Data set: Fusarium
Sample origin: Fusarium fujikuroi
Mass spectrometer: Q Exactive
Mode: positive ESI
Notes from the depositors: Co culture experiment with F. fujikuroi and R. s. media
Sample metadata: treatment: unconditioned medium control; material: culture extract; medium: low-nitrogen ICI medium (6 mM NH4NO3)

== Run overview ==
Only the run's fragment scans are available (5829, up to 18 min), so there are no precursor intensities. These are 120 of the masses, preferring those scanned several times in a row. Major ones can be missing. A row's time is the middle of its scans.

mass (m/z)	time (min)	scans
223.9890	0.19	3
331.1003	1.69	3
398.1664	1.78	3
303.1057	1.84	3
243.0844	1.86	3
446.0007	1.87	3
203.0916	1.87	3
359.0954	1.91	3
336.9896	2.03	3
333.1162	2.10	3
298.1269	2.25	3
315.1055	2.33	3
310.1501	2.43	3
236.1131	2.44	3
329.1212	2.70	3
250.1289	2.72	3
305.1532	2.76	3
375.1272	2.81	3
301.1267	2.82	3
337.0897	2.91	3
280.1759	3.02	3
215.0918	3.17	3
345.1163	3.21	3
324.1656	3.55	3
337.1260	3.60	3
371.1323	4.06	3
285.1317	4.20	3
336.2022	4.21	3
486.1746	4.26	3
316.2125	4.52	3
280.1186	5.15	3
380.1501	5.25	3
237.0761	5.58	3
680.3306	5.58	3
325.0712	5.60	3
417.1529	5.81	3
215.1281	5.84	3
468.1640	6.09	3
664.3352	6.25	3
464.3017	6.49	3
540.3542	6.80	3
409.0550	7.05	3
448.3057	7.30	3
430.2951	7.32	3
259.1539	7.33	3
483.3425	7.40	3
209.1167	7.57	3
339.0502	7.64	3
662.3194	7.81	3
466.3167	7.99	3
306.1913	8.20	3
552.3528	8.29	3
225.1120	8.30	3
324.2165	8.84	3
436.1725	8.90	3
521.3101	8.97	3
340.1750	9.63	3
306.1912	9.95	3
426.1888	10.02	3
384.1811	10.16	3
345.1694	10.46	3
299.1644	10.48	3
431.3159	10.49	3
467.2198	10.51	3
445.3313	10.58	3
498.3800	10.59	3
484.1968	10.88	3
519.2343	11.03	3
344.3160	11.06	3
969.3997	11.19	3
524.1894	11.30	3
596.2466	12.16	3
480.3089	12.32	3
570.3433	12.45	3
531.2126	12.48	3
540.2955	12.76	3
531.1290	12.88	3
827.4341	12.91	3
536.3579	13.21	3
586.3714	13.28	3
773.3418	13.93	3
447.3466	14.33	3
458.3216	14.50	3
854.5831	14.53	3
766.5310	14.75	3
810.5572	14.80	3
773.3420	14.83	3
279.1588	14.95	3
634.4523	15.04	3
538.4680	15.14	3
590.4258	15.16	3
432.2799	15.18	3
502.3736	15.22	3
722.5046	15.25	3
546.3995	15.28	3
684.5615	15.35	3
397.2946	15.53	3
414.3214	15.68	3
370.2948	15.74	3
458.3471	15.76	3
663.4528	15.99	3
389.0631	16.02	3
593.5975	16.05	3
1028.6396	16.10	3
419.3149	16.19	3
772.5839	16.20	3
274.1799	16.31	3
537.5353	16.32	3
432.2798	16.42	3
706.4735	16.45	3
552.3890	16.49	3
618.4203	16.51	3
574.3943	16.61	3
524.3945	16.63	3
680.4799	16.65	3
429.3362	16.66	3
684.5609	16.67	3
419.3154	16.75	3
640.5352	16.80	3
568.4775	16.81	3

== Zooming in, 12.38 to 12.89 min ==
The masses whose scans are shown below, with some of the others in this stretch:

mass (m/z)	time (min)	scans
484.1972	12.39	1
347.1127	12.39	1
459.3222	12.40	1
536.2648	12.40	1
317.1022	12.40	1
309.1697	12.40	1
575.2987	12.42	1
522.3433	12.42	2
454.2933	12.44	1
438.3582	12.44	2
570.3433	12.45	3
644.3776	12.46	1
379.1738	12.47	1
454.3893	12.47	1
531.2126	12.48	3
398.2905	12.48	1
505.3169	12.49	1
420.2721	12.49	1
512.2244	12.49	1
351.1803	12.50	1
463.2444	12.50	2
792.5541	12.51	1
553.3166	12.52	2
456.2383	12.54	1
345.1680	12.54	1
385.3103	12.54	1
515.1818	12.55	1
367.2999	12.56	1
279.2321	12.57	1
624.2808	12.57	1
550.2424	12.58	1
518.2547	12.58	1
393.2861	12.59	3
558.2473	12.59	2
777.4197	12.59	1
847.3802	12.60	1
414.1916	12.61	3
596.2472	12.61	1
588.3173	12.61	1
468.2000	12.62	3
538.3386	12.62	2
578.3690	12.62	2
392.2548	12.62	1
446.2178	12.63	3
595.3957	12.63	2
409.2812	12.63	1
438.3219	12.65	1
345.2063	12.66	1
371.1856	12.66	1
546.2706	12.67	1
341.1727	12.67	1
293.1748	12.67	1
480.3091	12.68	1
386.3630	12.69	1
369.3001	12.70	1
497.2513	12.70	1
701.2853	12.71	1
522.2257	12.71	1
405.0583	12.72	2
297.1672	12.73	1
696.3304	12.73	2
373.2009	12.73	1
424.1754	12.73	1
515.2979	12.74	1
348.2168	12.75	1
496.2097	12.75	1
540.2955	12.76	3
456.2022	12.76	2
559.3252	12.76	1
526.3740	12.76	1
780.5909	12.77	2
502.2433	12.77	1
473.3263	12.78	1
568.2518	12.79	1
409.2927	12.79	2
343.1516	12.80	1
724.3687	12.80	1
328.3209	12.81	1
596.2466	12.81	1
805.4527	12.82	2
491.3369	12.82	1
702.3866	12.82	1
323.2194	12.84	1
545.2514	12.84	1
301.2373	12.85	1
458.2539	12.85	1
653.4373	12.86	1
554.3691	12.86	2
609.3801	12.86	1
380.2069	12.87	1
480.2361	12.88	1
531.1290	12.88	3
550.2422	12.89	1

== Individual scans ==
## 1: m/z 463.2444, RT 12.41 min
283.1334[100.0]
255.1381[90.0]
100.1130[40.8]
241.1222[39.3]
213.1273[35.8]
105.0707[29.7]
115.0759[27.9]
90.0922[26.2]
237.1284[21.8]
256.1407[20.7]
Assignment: Ion formula probably C24H35N2O7+.
Peak assignments: 90.0922: C4H12NO+; 100.1130: C6H14N+; 105.0707: C8H9+; 115.0759: C6H11O2+; 213.1273: C15H17O+; 237.1284: C17H17O+; 241.1222: C16H17O2+; 255.1381: C17H19O2+; 283.1334: C18H19O3+

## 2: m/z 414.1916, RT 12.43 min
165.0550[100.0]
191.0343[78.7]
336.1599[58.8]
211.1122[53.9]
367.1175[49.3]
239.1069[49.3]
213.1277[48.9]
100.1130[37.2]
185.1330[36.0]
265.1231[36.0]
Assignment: Likely formula C23H27NO6 ([M+H]+, ion C23H28NO6+).
Peak assignments: 100.1130: C6H14N+; 165.0550: C9H9O3+; 185.1330: C14H17+; 191.0343: C10H7O4+; 211.1122: C15H15O+; 213.1277: C15H17O+; 239.1069: C16H15O2+; 265.1231: C18H17O2+; 336.1599: C21H22NO3+

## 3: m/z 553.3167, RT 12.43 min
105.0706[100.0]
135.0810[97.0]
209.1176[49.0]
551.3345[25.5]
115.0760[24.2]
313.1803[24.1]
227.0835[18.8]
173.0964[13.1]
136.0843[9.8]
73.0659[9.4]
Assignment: Low-mass fragments fit 135.0810 C9H11O+, 115.0760 C6H11O2+, 105.0706 C8H9+.

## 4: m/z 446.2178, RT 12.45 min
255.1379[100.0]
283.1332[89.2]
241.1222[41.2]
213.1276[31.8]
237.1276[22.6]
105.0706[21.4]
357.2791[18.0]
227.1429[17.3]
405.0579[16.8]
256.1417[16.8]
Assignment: Likely formula C24H31NO7 ([M+H]+, ion C24H32NO7+).
Peak assignments: 105.0706: C8H9+; 213.1276: C15H17O+; 227.1429: C16H19O+; 237.1276: C17H17O+; 241.1222: C16H17O2+; 255.1379: C17H19O2+; 283.1332: C18H19O3+

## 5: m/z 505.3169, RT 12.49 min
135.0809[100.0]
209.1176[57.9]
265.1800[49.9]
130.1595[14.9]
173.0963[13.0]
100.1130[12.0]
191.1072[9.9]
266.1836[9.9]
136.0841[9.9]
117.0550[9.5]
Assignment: Low-mass fragments fit 135.0809 C9H11O+, 130.1595 C8H20N+, 117.0550 C5H9O3+, 100.1130 C6H14N+.

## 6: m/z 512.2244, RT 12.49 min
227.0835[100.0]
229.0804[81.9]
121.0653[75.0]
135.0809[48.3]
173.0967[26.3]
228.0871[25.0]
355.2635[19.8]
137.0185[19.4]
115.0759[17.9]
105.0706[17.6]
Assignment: Low-mass fragments fit 135.0809 C9H11O+, 121.0653 C8H9O+, 115.0759 C6H11O2+, 105.0706 C8H9+.

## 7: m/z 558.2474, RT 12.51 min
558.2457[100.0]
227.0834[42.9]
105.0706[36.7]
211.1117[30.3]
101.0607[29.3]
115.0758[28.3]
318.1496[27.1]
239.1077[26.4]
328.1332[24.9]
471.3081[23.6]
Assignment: Low-mass fragments fit 115.0758 C6H11O2+, 105.0706 C8H9+, 101.0607 C5H9O2+.

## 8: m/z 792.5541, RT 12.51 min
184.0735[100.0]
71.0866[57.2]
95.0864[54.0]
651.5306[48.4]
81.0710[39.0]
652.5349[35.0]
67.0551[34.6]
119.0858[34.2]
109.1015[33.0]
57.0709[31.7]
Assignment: Ion formula probably C45H79NO8P+.
Peak assignments: 57.0709: C4H9+; 67.0551: C5H7+; 71.0866: C5H11+; 81.0710: C6H9+; 95.0864: C7H11+; 109.1015: C8H13+; 119.0858: C9H11+; 184.0735: C5H15NO4P+; 652.5349: C42H70NO4+

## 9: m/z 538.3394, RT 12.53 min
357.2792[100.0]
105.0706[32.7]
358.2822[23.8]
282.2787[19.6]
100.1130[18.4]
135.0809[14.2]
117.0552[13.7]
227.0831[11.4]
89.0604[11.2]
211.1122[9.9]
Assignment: Low-mass fragments fit 135.0809 C9H11O+, 117.0552 C5H9O3+, 105.0706 C8H9+, 100.1130 C6H14N+, 89.0604 C4H9O2+.

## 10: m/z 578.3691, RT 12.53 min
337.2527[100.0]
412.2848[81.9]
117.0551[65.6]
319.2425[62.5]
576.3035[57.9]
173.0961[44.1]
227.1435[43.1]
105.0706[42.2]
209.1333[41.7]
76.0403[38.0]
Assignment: Ion formula probably C32H52NO8+.
Peak assignments: 76.0403: C2H6NO2+; 105.0706: C8H9+; 117.0551: C5H9O3+; 173.0961: C12H13O+; 209.1333: C16H17+; 227.1435: C16H19O+; 337.2527: C24H33O+; 412.2848: C26H38NO3+

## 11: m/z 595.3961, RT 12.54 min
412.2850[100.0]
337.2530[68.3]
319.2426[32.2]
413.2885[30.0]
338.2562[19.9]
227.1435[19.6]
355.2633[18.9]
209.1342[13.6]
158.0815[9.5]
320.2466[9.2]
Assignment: Ion formula probably C32H55N2O8+.
Peak assignments: 158.0815: C7H12NO3+; 209.1342: C16H17+; 227.1435: C16H19O+; 319.2426: C24H31+; 355.2633: C24H35O2+; 412.2850: C23H40O6+•

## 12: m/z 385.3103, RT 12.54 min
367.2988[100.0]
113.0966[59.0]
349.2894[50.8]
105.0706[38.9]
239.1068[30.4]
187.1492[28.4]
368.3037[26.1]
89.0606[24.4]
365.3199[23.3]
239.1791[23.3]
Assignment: Ion formula C26H41O2+; adduct and structure open.
Peak assignments: 105.0706: C8H9+; 113.0966: C7H13O+; 187.1492: C14H19+; 239.1791: C18H23+; 349.2894: C26H37+

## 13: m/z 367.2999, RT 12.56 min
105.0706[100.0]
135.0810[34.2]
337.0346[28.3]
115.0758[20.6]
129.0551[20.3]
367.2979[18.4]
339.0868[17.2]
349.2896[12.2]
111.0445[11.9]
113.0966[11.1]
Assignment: Ion formula C26H39O+; adduct and structure open. This ion alone may not settle the call.
Peak assignments: 105.0706: C8H9+; 113.0966: C7H13O+; 135.0810: C9H11O+; 349.2896: C26H37+; 367.2979: precursor

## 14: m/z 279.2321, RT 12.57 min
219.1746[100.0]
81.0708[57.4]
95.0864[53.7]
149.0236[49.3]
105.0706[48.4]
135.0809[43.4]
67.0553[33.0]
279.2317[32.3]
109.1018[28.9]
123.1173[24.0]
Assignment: The ion is best explained as C18H31O2+.
Peak assignments: 67.0553: C5H7+; 81.0708: C6H9+; 95.0864: C7H11+; 105.0706: C8H9+; 109.1018: C8H13+; 123.1173: C9H15+; 135.0809: C9H11O+; 219.1746: C15H23O+; 279.2317: precursor

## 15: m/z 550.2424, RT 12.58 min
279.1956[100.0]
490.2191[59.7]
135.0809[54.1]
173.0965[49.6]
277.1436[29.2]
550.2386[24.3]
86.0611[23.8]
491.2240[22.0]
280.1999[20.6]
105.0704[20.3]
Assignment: Low-mass fragments fit 135.0809 C9H11O+, 105.0704 C8H9+, 86.0611 C4H8NO+.

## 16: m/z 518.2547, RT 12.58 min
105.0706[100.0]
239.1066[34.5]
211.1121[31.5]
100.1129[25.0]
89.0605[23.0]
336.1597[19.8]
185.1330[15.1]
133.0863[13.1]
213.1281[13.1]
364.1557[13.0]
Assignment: Low-mass fragments fit 133.0863 C6H13O3+, 105.0706 C8H9+, 100.1129 C6H14N+, 89.0605 C4H9O2+.

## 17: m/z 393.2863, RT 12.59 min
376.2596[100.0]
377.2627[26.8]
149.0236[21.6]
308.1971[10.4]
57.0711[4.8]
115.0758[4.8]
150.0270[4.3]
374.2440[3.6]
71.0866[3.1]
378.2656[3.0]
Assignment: Ion formula probably C21H37N4O3+.
Peak assignments: 115.0758: C6H11O2+; 149.0236: C8H5O3+; 308.1971: C16H26N3O3+; 376.2596: C21H34N3O3+
Ranked candidates for C21H33N3O3 [M+NH4]+: CC(C)(C)C(=O)Nc1cc(NC(=O)C(C)(C)C)cc(NC(=O)C(C)(C)C)c1 0.25; none of these 0.75

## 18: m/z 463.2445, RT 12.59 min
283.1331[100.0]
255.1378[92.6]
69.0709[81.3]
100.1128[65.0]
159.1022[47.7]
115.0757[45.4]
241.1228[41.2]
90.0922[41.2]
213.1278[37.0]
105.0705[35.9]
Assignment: Ion formula probably C24H35N2O7+.
Peak assignments: 69.0709: C5H9+; 90.0922: C4H12NO+; 100.1128: C6H14N+; 105.0705: C8H9+; 115.0757: C6H11O2+; 159.1022: C8H15O3+; 213.1278: C15H17O+; 241.1228: C16H17O2+; 255.1378: C17H19O2+; 283.1331: C18H19O3+

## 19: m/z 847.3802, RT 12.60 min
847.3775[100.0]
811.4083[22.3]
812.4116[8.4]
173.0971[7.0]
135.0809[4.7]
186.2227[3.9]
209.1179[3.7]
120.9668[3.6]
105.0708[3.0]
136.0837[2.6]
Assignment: Neutral losses: HCl to 811.4083. Low-mass fragments fit 135.0809 C9H11O+, 105.0708 C8H9+.

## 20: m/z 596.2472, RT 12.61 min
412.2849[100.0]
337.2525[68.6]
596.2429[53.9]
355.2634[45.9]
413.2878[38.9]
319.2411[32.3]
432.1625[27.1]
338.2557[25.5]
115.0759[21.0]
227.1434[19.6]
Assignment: Low-mass fragments fit 115.0759 C6H11O2+.

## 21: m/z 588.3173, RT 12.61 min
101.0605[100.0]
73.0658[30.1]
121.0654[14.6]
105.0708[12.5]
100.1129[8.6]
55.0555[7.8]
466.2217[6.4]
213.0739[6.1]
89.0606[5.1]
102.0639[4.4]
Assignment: Low-mass fragments fit 121.0654 C8H9O+, 105.0708 C8H9+, 101.0605 C5H9O2+, 100.1129 C6H14N+, 89.0606 C4H9O2+, 73.0658 C4H9O+. Ranked ion formulas (unconfirmed): C32H46NO9+ 0.47.

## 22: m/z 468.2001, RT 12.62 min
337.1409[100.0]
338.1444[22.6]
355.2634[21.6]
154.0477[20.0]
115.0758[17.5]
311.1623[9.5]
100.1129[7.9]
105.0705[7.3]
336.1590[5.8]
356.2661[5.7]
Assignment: Likely formula C24H31NO7 ([M+Na]+, ion C24H31NNaO7+).
Peak assignments: 100.1129: C6H14N+; 105.0705: C8H9+; 115.0758: C6H11O2+; 154.0477: C5H9NNaO3+; 311.1623: C18H24NaO3+; 336.1590: C19H23NNaO3+; 337.1409: C19H22NaO4+

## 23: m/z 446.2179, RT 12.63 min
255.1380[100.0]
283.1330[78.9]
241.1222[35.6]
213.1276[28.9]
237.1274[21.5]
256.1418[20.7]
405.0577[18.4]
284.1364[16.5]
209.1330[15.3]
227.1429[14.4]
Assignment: Likely formula C24H31NO7 ([M+H]+, ion C24H32NO7+).
Peak assignments: 209.1330: C16H17+; 213.1276: C15H17O+; 227.1429: C16H19O+; 237.1274: C17H17O+; 241.1222: C16H17O2+; 255.1380: C17H19O2+; 283.1330: C18H19O3+

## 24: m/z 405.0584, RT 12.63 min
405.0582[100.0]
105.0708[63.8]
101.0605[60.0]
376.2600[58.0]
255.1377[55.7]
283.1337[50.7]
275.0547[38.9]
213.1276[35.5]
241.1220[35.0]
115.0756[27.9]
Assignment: Low-mass fragments fit 115.0756 C6H11O2+, 105.0708 C8H9+, 101.0605 C5H9O2+.

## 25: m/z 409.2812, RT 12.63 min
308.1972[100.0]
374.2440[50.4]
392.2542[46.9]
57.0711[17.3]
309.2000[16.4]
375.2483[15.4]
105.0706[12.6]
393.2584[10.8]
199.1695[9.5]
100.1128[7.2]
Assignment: Ion C21H37N4O4+; neutral C21H36N4O4, RDBE 6; structure open.
Peak assignments: 100.1128: C6H14N+; 105.0706: C8H9+; 199.1695: C12H23O2+; 308.1972: C16H26N3O3+; 374.2440: C21H32N3O3+; 392.2542: C21H34N3O4+

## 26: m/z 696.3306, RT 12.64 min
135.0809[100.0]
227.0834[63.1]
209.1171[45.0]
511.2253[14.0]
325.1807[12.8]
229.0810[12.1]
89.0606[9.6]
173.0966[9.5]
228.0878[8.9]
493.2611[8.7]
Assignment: Likely formula C39H47ClO8 ([M+NH4]+, ion C39H51ClNO8+).
Peak assignments: 135.0809: C9H11O+; 173.0966: C12H13O+; 209.1171: C12H17O3+; 227.0834: C12H16ClO2+; 325.1807: C21H25O3+; 493.2611: C30H37O6+; 511.2253: C30H36ClO5+
Ranked candidates for C39H47ClO8 [M+NH4]+: CC(C)(c1ccc(OCC(O)CO)cc1)c1ccc(OCC(O)COc2ccc(C(C)(C)c3ccc(OCC(O)CCl)cc3)cc2)cc1 (in silico) 0.21; none of these 0.79

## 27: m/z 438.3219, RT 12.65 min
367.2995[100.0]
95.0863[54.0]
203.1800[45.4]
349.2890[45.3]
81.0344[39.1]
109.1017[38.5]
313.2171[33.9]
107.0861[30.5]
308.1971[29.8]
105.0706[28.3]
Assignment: Likely formula C25H40O5 ([M+NH4]+, ion C25H44NO5+).
Peak assignments: 81.0344: C5H5O+; 95.0863: C7H11+; 105.0706: C8H9+; 107.0861: C8H11+; 109.1017: C8H13+; 203.1800: C15H23+

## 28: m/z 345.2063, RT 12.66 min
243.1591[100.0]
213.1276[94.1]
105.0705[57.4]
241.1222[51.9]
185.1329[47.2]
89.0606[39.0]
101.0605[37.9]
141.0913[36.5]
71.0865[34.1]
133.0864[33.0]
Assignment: Ion formula C21H29O4+; adduct and structure open.
Peak assignments: 71.0865: C5H11+; 101.0605: C5H9O2+; 105.0705: C8H9+; 141.0913: C8H13O2+; 185.1329: C14H17+; 213.1276: C15H17O+; 241.1222: C16H17O2+; 243.1591: C13H23O4+

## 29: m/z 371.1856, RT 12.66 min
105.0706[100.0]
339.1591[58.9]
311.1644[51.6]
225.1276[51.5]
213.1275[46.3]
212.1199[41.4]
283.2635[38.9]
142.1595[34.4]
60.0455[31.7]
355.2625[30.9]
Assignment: Likely formula C22H26O5 ([M+H]+, ion C22H27O5+).
Peak assignments: 105.0706: C8H9+; 212.1199: C15H16O+•; 213.1275: C15H17O+; 225.1276: C16H17O+; 311.1644: C20H23O3+; 339.1591: C21H23O4+

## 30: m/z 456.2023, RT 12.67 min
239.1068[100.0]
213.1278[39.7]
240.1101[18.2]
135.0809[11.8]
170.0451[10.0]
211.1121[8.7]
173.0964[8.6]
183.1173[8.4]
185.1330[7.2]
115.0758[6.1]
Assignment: Ion formula probably C25H30NO7+.
Peak assignments: 115.0758: C6H11O2+; 135.0809: C9H11O+; 170.0451: C7H8NO4+; 173.0964: C12H13O+; 183.1173: C14H15+; 185.1330: C14H17+; 211.1121: C15H15O+; 213.1278: C15H17O+; 239.1068: C16H15O2+

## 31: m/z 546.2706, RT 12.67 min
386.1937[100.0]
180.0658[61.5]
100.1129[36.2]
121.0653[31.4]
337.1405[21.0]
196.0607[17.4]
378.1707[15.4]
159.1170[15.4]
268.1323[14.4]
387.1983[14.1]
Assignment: Likely formula C29H39NO9 ([M+H]+, ion C29H40NO9+). A better scan would help confirm this.
Peak assignments: 100.1129: C6H14N+; 121.0653: C8H9O+; 159.1170: C12H15+; 180.0658: C9H10NO3+; 196.0607: C9H10NO4+; 268.1323: C14H20O5+•; 386.1937: C19H30O8+•

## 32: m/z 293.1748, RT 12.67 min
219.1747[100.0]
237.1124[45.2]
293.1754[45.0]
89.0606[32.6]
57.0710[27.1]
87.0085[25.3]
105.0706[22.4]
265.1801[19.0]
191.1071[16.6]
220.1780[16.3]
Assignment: Likely formula C17H24O4 ([M+H]+, ion C17H25O4+).
Peak assignments: 57.0710: C4H9+; 87.0085: C3H3O3+; 105.0706: C8H9+; 191.1071: C12H15O2+; 219.1747: C15H23O+; 237.1124: C13H17O4+; 265.1801: C16H25O3+; 293.1754: precursor

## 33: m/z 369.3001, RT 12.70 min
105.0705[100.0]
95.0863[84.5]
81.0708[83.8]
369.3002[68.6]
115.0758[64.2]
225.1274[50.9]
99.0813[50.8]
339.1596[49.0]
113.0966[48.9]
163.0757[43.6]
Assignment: Ion formula probably C22H41O4+.
Peak assignments: 81.0708: C6H9+; 95.0863: C7H11+; 99.0813: C6H11O+; 105.0705: C8H9+; 113.0966: C7H13O+; 115.0758: C6H11O2+; 163.0757: C10H11O2+; 369.3002: precursor

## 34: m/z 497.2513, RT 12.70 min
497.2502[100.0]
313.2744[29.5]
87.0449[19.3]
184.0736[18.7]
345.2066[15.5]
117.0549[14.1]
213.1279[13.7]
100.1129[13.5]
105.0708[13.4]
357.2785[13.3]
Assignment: Low-mass fragments fit 117.0549 C5H9O3+, 105.0708 C8H9+, 100.1129 C6H14N+, 87.0449 C4H7O2+.

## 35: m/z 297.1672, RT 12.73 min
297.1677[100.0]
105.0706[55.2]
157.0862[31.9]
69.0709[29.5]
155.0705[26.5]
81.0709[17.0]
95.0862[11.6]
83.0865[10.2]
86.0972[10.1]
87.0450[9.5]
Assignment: Low-mass fragments fit 105.0706 C8H9+, 95.0862 C7H11+, 87.0450 C4H7O2+, 86.0972 C5H12N+, 83.0865 C6H11+, 81.0709 C6H9+.

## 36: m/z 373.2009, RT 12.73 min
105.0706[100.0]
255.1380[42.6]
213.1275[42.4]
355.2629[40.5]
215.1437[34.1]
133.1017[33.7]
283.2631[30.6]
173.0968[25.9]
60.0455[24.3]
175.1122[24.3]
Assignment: Likely formula C22H28O5 ([M+H]+, ion C22H29O5+).
Peak assignments: 105.0706: C8H9+; 133.1017: C10H13+; 173.0968: C12H13O+; 175.1122: C12H15O+; 213.1275: C15H17O+; 215.1437: C15H19O+; 255.1380: C17H19O2+
Ranked candidates for C22H28O5 [M+H]+: Pyrethrin II, C=CC=CCC1=C(C)C(OC(=O)C2C(C=C(C)C(=O)OC)C2(C)C)CC1=O 0.38; none of these 0.62

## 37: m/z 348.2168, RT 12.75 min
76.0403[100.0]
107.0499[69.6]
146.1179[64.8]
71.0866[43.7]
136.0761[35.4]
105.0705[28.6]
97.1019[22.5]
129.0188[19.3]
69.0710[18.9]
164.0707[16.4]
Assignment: Likely formula C20H29NO4 ([M+H]+, ion C20H30NO4+).
Peak assignments: 69.0710: C5H9+; 71.0866: C5H11+; 76.0403: C2H6NO2+; 97.1019: C7H13+; 105.0705: C8H9+; 107.0499: C7H7O+; 129.0188: C5H5O4+; 136.0761: C8H10NO+; 146.1179: C7H16NO2+; 164.0707: C9H10NO2+
Ranked candidates for C20H29NO4 [M+H]+: CC1CCC(C(C)C)C(OC(=O)CNC(=O)Cc2ccc(O)cc2)C1 (in silico) 0.11; none of these 0.89

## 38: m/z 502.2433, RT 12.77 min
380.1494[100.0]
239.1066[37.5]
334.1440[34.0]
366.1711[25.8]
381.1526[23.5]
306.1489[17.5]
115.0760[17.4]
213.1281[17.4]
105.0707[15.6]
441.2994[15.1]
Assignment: Low-mass fragments fit 115.0760 C6H11O2+, 105.0707 C8H9+.

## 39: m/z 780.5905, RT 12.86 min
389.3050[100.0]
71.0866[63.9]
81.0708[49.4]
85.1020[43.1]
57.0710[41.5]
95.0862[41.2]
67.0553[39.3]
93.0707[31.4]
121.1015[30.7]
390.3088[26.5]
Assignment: Ion formula C45H83NO7P+; adduct and structure open.
Peak assignments: 57.0710: C4H9+; 67.0553: C5H7+; 71.0866: C5H11+; 81.0708: C6H9+; 85.1020: C6H13+; 93.0707: C7H9+; 95.0862: C7H11+; 121.1015: C9H13+; 389.3050: C25H41O3+

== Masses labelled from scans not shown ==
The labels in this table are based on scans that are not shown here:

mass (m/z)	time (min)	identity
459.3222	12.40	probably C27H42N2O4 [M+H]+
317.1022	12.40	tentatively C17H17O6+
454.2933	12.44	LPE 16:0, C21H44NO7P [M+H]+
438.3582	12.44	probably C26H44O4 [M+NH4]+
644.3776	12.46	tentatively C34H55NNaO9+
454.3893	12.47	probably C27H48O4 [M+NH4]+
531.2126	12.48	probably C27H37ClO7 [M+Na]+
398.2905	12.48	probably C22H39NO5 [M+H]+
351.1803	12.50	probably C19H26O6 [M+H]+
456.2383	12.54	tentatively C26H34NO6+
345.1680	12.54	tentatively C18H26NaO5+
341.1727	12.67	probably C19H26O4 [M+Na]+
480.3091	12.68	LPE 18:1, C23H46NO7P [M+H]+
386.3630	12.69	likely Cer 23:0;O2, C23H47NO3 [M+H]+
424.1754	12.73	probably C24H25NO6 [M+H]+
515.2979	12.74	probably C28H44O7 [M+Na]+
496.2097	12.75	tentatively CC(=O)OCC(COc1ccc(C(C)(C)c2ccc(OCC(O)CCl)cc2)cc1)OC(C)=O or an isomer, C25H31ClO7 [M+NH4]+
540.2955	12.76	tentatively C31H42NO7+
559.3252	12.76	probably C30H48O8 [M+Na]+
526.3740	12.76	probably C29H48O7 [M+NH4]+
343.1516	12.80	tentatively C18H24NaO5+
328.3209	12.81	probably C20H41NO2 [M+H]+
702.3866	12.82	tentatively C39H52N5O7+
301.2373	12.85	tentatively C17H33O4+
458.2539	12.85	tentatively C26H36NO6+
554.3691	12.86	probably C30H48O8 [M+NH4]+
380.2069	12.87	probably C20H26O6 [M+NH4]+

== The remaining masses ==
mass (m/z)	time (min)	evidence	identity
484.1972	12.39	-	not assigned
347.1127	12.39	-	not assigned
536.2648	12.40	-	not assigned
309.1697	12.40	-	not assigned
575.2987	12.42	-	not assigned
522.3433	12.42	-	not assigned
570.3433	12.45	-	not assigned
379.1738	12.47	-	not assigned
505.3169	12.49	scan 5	not assigned
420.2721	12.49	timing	probably [M+Na]+ of the molecule that gives 398.2905 (C22H39NO5)
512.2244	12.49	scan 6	not assigned
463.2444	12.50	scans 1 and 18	tentatively C24H35N2O7+
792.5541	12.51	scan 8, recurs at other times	tentatively C45H79NO8P+ (perhaps background, or a peak's tail)
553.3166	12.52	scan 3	not assigned
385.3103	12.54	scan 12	C26H41O2+
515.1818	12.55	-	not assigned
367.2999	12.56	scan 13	probably C26H39O+
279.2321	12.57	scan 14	C18H31O2+
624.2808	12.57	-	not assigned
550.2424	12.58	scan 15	not assigned
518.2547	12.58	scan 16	not assigned
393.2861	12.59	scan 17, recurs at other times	tentatively C21H37N4O3+ (perhaps background, or a peak's tail)
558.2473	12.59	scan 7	not assigned
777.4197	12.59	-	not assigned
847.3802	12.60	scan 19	not assigned
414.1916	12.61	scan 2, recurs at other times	probably C23H27NO6 [M+H]+ (perhaps background, or a peak's tail)
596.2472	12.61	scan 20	not assigned
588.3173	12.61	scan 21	not assigned
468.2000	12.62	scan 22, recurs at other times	probably C24H31NO7 [M+Na]+ (perhaps background, or a peak's tail)
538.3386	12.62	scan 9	not assigned
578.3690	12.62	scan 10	tentatively C32H52NO8+
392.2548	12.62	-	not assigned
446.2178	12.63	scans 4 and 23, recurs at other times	probably C24H31NO7 [M+H]+ (perhaps background, or a peak's tail)
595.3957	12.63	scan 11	tentatively C32H55N2O8+
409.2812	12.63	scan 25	C21H37N4O4+
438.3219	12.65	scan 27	probably C25H40O5 [M+NH4]+
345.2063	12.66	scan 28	C21H29O4+
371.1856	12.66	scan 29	probably C22H26O5 [M+H]+
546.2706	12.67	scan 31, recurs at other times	probably C29H39NO9 [M+H]+ (perhaps background, or a peak's tail)
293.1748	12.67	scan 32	probably C17H24O4 [M+H]+
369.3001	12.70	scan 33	tentatively C22H41O4+
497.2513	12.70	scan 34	not assigned
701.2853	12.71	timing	probably [M+Na]+ of the molecule that gives 696.3304 (C39H47ClO8)
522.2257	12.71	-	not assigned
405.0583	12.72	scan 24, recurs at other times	not assigned (perhaps background, or a peak's tail)
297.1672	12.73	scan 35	not assigned
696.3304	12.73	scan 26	probably C39H47ClO8 [M+NH4]+
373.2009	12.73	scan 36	probably C22H28O5 [M+H]+
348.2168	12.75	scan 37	probably C20H29NO4 [M+H]+
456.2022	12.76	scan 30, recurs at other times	tentatively C25H30NO7+ (perhaps background, or a peak's tail)
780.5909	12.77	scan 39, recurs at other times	C45H83NO7P+ (perhaps background, or a peak's tail)
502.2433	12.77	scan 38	not assigned
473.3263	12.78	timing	probably [M+H-2H2O]+ of the molecule that gives 526.3740 (C29H48O7)
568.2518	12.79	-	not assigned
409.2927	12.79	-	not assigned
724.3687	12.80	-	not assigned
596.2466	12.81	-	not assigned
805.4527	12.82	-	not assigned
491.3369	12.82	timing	probably [M+H-H2O]+ of the molecule that gives 526.3740 (C29H48O7)
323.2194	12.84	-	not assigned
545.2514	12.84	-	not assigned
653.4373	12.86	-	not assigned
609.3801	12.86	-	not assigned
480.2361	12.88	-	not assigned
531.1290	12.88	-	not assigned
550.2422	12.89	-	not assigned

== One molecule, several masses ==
- At 12.48 min, 2 masses probably come from one molecule, C22H39NO5: 398.2905 [M+H]+ and 420.2721 [M+Na]+.
- At 12.73 min, 2 masses probably come from one molecule, C39H47ClO8: 696.3304 [M+NH4]+ and 701.2853 [M+Na]+.
- At 12.76 min, 3 masses probably come from one molecule, C29H48O7: 526.3740 [M+NH4]+, 491.3369 [M+H-H2O]+ and 473.3263 [M+H-2H2O]+.